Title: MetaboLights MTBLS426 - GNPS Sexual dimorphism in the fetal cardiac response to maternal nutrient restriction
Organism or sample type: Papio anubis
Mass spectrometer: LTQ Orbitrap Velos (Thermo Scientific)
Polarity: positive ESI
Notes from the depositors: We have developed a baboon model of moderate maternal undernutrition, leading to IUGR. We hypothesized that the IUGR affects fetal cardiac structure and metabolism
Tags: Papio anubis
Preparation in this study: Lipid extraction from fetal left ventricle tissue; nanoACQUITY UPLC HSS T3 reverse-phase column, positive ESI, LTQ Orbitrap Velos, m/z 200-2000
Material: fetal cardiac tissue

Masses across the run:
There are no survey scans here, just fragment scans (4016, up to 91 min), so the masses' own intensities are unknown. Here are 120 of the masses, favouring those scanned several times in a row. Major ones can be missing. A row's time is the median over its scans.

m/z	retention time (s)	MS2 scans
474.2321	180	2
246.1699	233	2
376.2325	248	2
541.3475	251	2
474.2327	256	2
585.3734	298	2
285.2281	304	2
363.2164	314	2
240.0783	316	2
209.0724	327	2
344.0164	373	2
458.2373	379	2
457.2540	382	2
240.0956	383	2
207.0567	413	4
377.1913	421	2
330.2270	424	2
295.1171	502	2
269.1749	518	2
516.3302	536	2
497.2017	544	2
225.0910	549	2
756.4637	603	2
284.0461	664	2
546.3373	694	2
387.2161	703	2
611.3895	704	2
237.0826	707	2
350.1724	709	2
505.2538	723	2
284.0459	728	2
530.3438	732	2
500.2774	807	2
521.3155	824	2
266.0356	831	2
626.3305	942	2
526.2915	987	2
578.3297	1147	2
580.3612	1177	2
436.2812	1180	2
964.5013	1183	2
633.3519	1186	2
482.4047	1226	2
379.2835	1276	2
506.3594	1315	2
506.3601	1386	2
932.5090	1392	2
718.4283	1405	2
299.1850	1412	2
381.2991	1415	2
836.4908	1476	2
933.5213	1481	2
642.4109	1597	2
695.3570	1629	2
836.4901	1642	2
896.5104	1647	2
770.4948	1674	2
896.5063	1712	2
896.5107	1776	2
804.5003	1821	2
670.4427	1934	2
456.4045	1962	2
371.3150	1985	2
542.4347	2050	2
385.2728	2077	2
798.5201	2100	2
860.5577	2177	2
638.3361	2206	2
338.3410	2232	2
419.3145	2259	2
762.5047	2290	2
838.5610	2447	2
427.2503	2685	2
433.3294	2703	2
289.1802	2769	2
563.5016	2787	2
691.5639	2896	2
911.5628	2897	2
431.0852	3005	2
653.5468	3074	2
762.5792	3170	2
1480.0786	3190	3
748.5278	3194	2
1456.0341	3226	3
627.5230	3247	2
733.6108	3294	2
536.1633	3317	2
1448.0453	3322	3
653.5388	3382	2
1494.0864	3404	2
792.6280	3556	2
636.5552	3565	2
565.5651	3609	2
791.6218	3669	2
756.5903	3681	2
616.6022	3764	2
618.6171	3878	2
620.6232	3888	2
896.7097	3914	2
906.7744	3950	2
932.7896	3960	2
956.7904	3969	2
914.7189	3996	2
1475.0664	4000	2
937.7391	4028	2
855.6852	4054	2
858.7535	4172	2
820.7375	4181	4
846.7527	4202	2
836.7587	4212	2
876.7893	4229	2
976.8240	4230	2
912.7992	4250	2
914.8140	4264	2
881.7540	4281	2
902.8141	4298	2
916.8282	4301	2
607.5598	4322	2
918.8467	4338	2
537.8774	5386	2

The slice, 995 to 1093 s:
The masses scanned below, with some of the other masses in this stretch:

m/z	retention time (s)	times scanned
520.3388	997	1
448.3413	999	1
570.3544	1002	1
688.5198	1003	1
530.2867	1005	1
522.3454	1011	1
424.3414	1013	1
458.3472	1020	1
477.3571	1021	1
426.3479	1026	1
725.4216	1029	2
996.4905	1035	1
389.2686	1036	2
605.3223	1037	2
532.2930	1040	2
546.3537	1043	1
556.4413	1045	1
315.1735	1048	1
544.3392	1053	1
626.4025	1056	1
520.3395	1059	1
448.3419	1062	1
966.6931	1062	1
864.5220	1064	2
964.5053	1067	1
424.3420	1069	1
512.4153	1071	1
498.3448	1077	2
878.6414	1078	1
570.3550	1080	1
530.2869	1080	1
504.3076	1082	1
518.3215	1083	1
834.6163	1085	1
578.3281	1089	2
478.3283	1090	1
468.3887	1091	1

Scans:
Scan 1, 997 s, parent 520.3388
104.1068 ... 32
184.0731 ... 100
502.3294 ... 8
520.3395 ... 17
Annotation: Fragments are those of a lysophosphatidylcholine. Mass fits LPC 18:2, C26H50NO7P, as [M+H]+.
Fragment ions: 104.1068: C5H14NO+ | 184.0731: C5H15NO4P+ | 502.3294: C26H49NO6P+ (loss of H2O) | 520.3395: C26H51NO7P+ precursor

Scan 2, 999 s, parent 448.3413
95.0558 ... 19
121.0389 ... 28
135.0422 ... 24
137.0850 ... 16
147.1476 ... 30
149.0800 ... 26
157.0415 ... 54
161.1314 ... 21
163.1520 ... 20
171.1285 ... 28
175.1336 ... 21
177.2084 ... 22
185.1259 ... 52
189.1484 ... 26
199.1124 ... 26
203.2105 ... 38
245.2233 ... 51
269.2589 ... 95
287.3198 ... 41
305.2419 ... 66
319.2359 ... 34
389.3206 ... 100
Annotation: Ion formula probably C27H46NO4+. Much of the strong signal is not assigned to this ion.

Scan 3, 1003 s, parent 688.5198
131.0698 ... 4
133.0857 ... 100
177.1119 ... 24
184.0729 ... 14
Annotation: Tentatively CCCCCCCCCCCCOCCOCCOCCOCCOCCOCCOCCOCCOCCOCCOCCO or a related isomer (C34H70O12, [M+NH4]+). Estimated probability 0.67.
Fragment ions: 133.0857: C6H13O3+ | 177.1119: C8H17O4+

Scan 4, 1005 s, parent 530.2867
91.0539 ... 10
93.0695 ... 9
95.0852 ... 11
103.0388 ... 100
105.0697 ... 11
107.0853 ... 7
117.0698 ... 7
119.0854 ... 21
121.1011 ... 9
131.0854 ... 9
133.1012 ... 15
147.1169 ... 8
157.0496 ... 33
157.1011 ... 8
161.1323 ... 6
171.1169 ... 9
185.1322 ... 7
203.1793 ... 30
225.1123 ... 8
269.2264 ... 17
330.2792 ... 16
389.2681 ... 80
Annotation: C26H45NO8P+; most likely C26H44NO8P as [M+H]+. No structure assigned. Estimated probability 0.98. Likely class: Glycerophospholipids.
Fragment ions: 91.0539: C7H7+ | 93.0695: C7H9+ | 95.0852: C7H11+ | 103.0388: C4H7O3+ | 105.0697: C8H9+ | 107.0853: C8H11+ | 117.0698: C9H9+ | 119.0854: C9H11+ | 121.1011: C9H13+ | 131.0854: C10H11+ | 133.1012: C10H13+ | 147.1169: C11H15+ | 157.0496: C7H9O4+ | 157.1011: C12H13+ | 161.1323: C12H17+ | 171.1169: C13H15+ | 185.1322: C14H17+ | 203.1793: C15H23+ | 225.1123: C12H17O4+ | 269.2264: C20H29+ | 330.2792: C22H36NO+ | 389.2681: C24H37O4+
Possible structures for C26H44NO8P [M+H]+ (probability): CCCCCC=CCC=CCC=CCC=CCCCC(=O)OCC(COP(=O)(O)OCCN)OC=O (in silico) 7% | CCCCCC=CCC=CCC=CCC=CCCCC(=O)OC(COC=O)COP(=O)(O)OCCN (in silico) 6% | none of these 87%

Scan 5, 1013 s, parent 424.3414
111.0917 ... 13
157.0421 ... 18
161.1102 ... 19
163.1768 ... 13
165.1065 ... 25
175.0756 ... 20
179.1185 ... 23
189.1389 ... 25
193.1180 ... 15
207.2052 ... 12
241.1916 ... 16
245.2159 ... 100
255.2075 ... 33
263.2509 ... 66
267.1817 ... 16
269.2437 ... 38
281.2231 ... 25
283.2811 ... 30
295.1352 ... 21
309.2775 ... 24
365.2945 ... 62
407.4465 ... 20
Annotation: Ion formula probably C25H46NO4+. A better scan would help confirm this.

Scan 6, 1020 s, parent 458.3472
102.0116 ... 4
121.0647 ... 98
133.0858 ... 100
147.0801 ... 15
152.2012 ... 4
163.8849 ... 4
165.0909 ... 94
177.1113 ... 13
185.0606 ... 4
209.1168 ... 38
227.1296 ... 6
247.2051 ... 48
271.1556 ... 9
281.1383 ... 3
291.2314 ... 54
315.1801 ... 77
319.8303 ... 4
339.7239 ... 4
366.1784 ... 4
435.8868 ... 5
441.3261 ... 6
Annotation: Tentatively CCCCCCC(C)(C)c1ccc(OCCOCCOCCOCCOCCO)cc1 or a related isomer (C25H44O6, [M+NH4]+). Estimated probability 0.52. Likely class: Benzene and substituted derivatives.
Fragment ions: 121.0647: C8H9O+ | 147.0801: C10H11O+ | 165.0909: C10H13O2+ | 209.1168: C12H17O3+ | 247.2051: C17H27O+ | 315.1801: C16H27O6+
Possible structures for C25H44O6 [M+NH4]+ (probability): CCCCCCC(C)(C)c1ccc(OCCOCCOCCOCCOCCO)cc1 43% | CCCCCCCCCc1ccc(OCCOCCOCCOCCOCCO)cc1 11% | CCCCCC(C)(CC)c1ccc(OCCOCCOCCOCCOCCO)cc1 4% | CCC(C)CCC(CC)c1ccc(OCCOCCOCCOCCOCCO)cc1 4% | none of these 38%

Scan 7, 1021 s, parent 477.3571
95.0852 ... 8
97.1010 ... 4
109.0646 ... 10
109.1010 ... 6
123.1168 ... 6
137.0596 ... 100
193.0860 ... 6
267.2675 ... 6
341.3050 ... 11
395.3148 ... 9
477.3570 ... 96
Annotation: Candidate ion formulas, none certain: C29H49O5+ 0.76. Assuming C29H49O5+: fragments: 395.3148 C24H43O4+, 341.3050 C21H41O3+, 267.2675 C18H35O+, 193.0860 C11H13O3+, 137.0596 C8H9O2+, 123.1168 C9H15+, 109.1010 C8H13+, 109.0646 C7H9O+, 97.1010 C7H13+, 95.0852 C7H11+.

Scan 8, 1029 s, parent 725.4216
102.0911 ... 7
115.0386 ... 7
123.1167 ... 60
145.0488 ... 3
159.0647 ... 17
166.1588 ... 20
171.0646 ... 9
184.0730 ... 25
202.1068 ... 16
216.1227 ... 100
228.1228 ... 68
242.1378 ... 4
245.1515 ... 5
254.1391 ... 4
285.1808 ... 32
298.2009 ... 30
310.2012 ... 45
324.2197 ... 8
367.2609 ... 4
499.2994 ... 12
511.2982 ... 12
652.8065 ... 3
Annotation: Fragments with one fitting formula: 166.1588 C11H20N+, 123.1167 C9H15+, 115.0386 C5H7O3+.

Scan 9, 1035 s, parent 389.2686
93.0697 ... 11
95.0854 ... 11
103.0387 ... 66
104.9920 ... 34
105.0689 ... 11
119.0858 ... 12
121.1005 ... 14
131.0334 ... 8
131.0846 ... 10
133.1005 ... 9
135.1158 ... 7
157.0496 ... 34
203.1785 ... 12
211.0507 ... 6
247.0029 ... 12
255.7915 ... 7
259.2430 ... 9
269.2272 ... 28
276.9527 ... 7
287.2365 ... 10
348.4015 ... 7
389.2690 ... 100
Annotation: Ion formula probably C24H37O4+. Estimated probability 0.72.
Fragment ions: 93.0697: C7H9+ | 95.0854: C7H11+ | 103.0387: C4H7O3+ | 105.0689: C8H9+ | 119.0858: C9H11+ | 121.1005: C9H13+ | 131.0334: C5H7O4+ | 131.0846: C10H11+ | 133.1005: C10H13+ | 135.1158: C10H15+ | 157.0496: C7H9O4+ | 203.1785: C15H23+ | 259.2430: C19H31+ | 269.2272: C20H29+ | 287.2365: C20H31O+ | 389.2690: C24H37O4+ precursor

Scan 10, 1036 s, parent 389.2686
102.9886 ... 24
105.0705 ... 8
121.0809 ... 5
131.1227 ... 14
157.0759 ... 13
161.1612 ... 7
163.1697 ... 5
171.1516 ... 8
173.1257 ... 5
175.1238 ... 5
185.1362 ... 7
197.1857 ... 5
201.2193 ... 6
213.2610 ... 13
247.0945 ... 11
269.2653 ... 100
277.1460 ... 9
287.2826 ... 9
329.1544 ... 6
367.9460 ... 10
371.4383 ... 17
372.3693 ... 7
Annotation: Ion formula probably C24H37O4+. A better scan would help confirm this. Much of the strong signal is not assigned to this ion.

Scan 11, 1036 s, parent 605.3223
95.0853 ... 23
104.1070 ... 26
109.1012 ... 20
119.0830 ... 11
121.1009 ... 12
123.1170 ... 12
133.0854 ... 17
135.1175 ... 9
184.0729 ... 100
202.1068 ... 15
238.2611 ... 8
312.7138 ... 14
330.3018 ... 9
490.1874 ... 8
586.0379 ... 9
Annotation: Fragments with one fitting formula: 135.1175 C10H15+, 123.1170 C9H15+, 121.1009 C9H13+, 109.1012 C8H13+, 104.1070 C5H14NO+, 95.0853 C7H11+. Possible markers: 104.1070 (choline).

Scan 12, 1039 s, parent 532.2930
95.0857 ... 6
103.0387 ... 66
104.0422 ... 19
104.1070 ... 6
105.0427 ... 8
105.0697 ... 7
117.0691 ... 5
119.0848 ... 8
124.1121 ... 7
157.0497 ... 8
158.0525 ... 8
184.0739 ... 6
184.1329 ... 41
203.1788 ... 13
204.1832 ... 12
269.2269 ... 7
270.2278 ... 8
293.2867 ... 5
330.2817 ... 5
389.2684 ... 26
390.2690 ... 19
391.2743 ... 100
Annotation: Neutral losses: C2H8NO4P to 391.2743. Fragments with one fitting formula: 124.1121 C8H14N+, 119.0848 C9H11+, 117.0691 C9H9+, 105.0697 C8H9+, 104.1070 C5H14NO+, 103.0387 C4H7O3+, 95.0857 C7H11+.

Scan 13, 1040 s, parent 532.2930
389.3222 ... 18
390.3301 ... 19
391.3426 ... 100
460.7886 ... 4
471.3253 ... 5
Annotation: Candidate ion formulas, none certain: C26H48NO6P2+ 0.24.

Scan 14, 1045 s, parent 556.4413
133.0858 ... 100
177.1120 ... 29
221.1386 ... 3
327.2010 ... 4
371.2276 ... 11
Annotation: Tentatively Octaethylene glycol monododecyl ether, CCCCCCCCCCCCOCCOCCOCCOCCOCCOCCOCCOCCO or a related isomer (C28H58O9, [M+NH4]+). Estimated probability 0.68. Likely class: Organooxygen compounds.
Fragment ions: 133.0858: C6H13O3+ | 177.1120: C8H17O4+ | 327.2010: C14H31O8+ | 371.2276: C16H35O9+

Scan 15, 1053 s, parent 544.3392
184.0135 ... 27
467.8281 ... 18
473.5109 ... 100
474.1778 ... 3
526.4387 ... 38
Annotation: Composition C28H51NO7P+; not identified further. A better scan would help confirm this. Much of the strong signal is not assigned to this ion.

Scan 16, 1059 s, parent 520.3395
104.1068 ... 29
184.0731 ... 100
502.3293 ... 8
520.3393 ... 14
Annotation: Fragments are those of a lysophosphatidylcholine. Mass fits LPC 18:2, C26H50NO7P, as [M+H]+. Double-bond position and branching are not determined.
Fragment ions: 104.1068: C5H14NO+ | 184.0731: C5H15NO4P+ | 502.3293: C26H49NO6P+ (loss of H2O) | 520.3393: C26H51NO7P+ precursor

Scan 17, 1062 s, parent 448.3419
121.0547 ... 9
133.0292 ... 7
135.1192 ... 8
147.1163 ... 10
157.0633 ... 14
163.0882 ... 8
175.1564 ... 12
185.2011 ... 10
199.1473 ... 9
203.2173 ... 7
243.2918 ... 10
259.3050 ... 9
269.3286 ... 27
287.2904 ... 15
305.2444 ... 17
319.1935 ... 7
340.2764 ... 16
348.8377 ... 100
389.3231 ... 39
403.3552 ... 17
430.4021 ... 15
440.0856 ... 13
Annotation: Ion formula probably C27H46NO4+. A better scan would help confirm this. Much of the strong signal is not assigned to this ion.

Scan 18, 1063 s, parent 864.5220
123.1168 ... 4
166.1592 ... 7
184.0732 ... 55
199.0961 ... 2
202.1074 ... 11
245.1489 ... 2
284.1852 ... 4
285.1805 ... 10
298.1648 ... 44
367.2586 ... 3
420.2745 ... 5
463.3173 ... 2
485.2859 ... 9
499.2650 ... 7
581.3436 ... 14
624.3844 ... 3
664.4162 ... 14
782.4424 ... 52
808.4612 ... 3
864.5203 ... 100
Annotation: Fragments with one fitting formula: 166.1592 C11H20N+, 123.1168 C9H15+.

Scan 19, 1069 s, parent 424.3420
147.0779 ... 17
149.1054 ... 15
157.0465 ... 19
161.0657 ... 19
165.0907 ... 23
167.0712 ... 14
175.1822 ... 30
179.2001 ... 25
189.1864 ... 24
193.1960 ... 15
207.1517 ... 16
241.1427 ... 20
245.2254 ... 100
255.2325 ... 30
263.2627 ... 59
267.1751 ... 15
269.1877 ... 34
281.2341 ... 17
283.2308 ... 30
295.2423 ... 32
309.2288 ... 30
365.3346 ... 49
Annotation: Ion formula probably C25H46NO4+.

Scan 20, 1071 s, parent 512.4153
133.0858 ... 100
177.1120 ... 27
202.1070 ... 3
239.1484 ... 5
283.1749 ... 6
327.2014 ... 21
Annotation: C26H58NO8+; most likely C26H54O8 as [M+NH4]+. No structure assigned. Estimated probability 0.96.
Fragment ions: 133.0858: C6H13O3+ | 177.1120: C8H17O4+ | 239.1484: C10H23O6+ | 283.1749: C12H27O7+ | 327.2014: C14H31O8+
Possible structures for C26H54O8 [M+NH4]+ (probability): Dodecylheptaglycol, CCCCCCCCCCCCOCCOCCOCCOCCOCCOCCOCCO 38% | CCCCCCCCCCC(C)OCCOCCOCCOCCOCCOCCOCCO (in silico) 4% | CCCCCCCC(CCCC)OCCOCCOCCOCCOCCOCCOCCO 4% | none of these 54%

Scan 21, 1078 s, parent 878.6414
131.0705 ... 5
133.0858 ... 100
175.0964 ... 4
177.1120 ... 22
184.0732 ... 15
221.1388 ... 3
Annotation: Ion formula probably C43H92NO16+. Estimated probability 0.61.
Fragment ions: 131.0705: C6H11O3+ | 133.0858: C6H13O3+ | 177.1120: C8H17O4+
Possible structures for C43H88O16 [M+NH4]+ (probability): CCCCCCCCCCCCCOCCOCCOCCOCCOCCOCCOCCOCCOCCOCCOCCOCCOCCOCCOCCO 32% | none of these 68%

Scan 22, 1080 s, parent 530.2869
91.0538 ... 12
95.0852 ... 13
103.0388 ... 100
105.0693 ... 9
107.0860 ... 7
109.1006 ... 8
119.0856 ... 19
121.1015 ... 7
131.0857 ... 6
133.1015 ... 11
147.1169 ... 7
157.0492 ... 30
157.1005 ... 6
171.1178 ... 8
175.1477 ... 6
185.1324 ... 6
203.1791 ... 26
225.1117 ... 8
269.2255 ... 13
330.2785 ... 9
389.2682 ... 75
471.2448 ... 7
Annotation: Composition C26H45NO8P+; not identified further. Estimated probability 0.98.
Fragment ions: 91.0538: C7H7+ | 95.0852: C7H11+ | 103.0388: C4H7O3+ | 105.0693: C8H9+ | 107.0860: C8H11+ | 109.1006: C8H13+ | 119.0856: C9H11+ | 121.1015: C9H13+ | 131.0857: C10H11+ | 133.1015: C10H13+ | 147.1169: C11H15+ | 157.0492: C7H9O4+ | 157.1005: C12H13+ | 171.1178: C13H15+ | 175.1477: C13H19+ | 185.1324: C14H17+ | 203.1791: C15H23+ | 225.1117: C12H17O4+ | 269.2255: C20H29+ | 330.2785: C22H36NO+ | 389.2682: C24H37O4+

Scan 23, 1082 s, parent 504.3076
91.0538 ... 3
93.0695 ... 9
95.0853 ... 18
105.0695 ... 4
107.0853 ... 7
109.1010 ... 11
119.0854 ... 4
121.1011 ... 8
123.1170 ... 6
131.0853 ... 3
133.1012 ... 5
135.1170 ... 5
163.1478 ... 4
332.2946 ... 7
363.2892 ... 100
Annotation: lysophosphatidylethanolamine; LPE 20:3; C25H46NO7P; [M+H]+.
Fragment ions: 93.0695: C7H9+ | 95.0853: C7H11+ | 107.0853: C8H11+ | 109.1010: C8H13+ | 121.1011: C9H13+ | 123.1170: C9H15+ | 133.1012: C10H13+ | 135.1170: C10H15+ | 332.2946: C22H38NO+ | 363.2892: C23H39O3+

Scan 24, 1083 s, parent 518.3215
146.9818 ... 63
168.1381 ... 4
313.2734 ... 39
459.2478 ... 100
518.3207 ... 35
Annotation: Tentatively the lipid LPC 16:0 (C24H50NO7P, [M+Na]+). Estimated probability 0.64.
Fragment ions: 146.9818: C2H5NaO4P+ | 168.1381: C10H18NO+ | 313.2734: C19H37O3+ | 459.2478: C21H41NaO7P+ (loss of C3H9N) | 518.3207: C24H50NNaO7P+ precursor

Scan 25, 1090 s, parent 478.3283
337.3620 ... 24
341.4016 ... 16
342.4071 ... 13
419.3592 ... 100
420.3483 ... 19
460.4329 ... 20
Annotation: Ion formula probably C24H49NO6P+.

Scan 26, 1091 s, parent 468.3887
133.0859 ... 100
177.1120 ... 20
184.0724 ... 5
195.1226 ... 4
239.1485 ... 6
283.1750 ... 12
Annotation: C24H54NO7+; most likely C24H50O7 as [M+NH4]+. No structure assigned. Estimated probability 0.94.
Fragment ions: 195.1226: C8H19O5+ | 239.1485: C10H23O6+ | 283.1750: C12H27O7+

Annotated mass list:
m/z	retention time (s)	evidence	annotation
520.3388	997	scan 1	LPC 18:2, C26H50NO7P [M+H]+
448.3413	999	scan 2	tentatively C27H46NO4+ (the spectrum may be mixed)
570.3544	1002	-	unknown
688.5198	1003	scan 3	tentatively CCCCCCCCCCCCOCCOCCOCCOCCOCCOCCOCCOCCOCCOCCOCCO or an isomer, C34H70O12 [M+NH4]+, usually a lab contaminant
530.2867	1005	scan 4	probably C26H44NO8P [M+H]+
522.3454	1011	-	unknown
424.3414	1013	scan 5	tentatively C25H46NO4+
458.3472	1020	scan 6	tentatively CCCCCCC(C)(C)c1ccc(OCCOCCOCCOCCOCCO)cc1 or an isomer, C25H44O6 [M+NH4]+, usually a lab contaminant
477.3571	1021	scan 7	unknown
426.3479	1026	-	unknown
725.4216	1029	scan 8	unknown
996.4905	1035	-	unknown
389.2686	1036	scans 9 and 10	tentatively C24H37O4+
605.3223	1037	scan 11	unknown
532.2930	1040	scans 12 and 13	unknown
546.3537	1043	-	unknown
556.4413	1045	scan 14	tentatively Octaethylene glycol monododecyl ether or an isomer, C28H58O9 [M+NH4]+, usually a lab contaminant
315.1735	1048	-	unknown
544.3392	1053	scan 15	probably C28H51NO7P+ (the spectrum may be mixed)
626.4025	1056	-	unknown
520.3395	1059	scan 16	LPC 18:2, C26H50NO7P [M+H]+
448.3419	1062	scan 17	tentatively C27H46NO4+ (the spectrum may be mixed)
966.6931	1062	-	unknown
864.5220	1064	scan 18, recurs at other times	unknown (perhaps background, or a peak's tail)
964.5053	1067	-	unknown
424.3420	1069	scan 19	tentatively C25H46NO4+
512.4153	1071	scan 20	probably C26H54O8 [M+NH4]+
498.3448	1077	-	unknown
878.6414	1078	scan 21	tentatively C43H92NO16+
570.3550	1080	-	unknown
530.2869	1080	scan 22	C26H45NO8P+
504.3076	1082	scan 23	LPE 20:3, C25H46NO7P [M+H]+
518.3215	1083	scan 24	tentatively LPC 16:0, C24H50NO7P [M+Na]+
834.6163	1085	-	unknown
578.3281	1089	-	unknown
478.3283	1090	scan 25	tentatively C24H49NO6P+
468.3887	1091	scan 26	probably C24H50O7 [M+NH4]+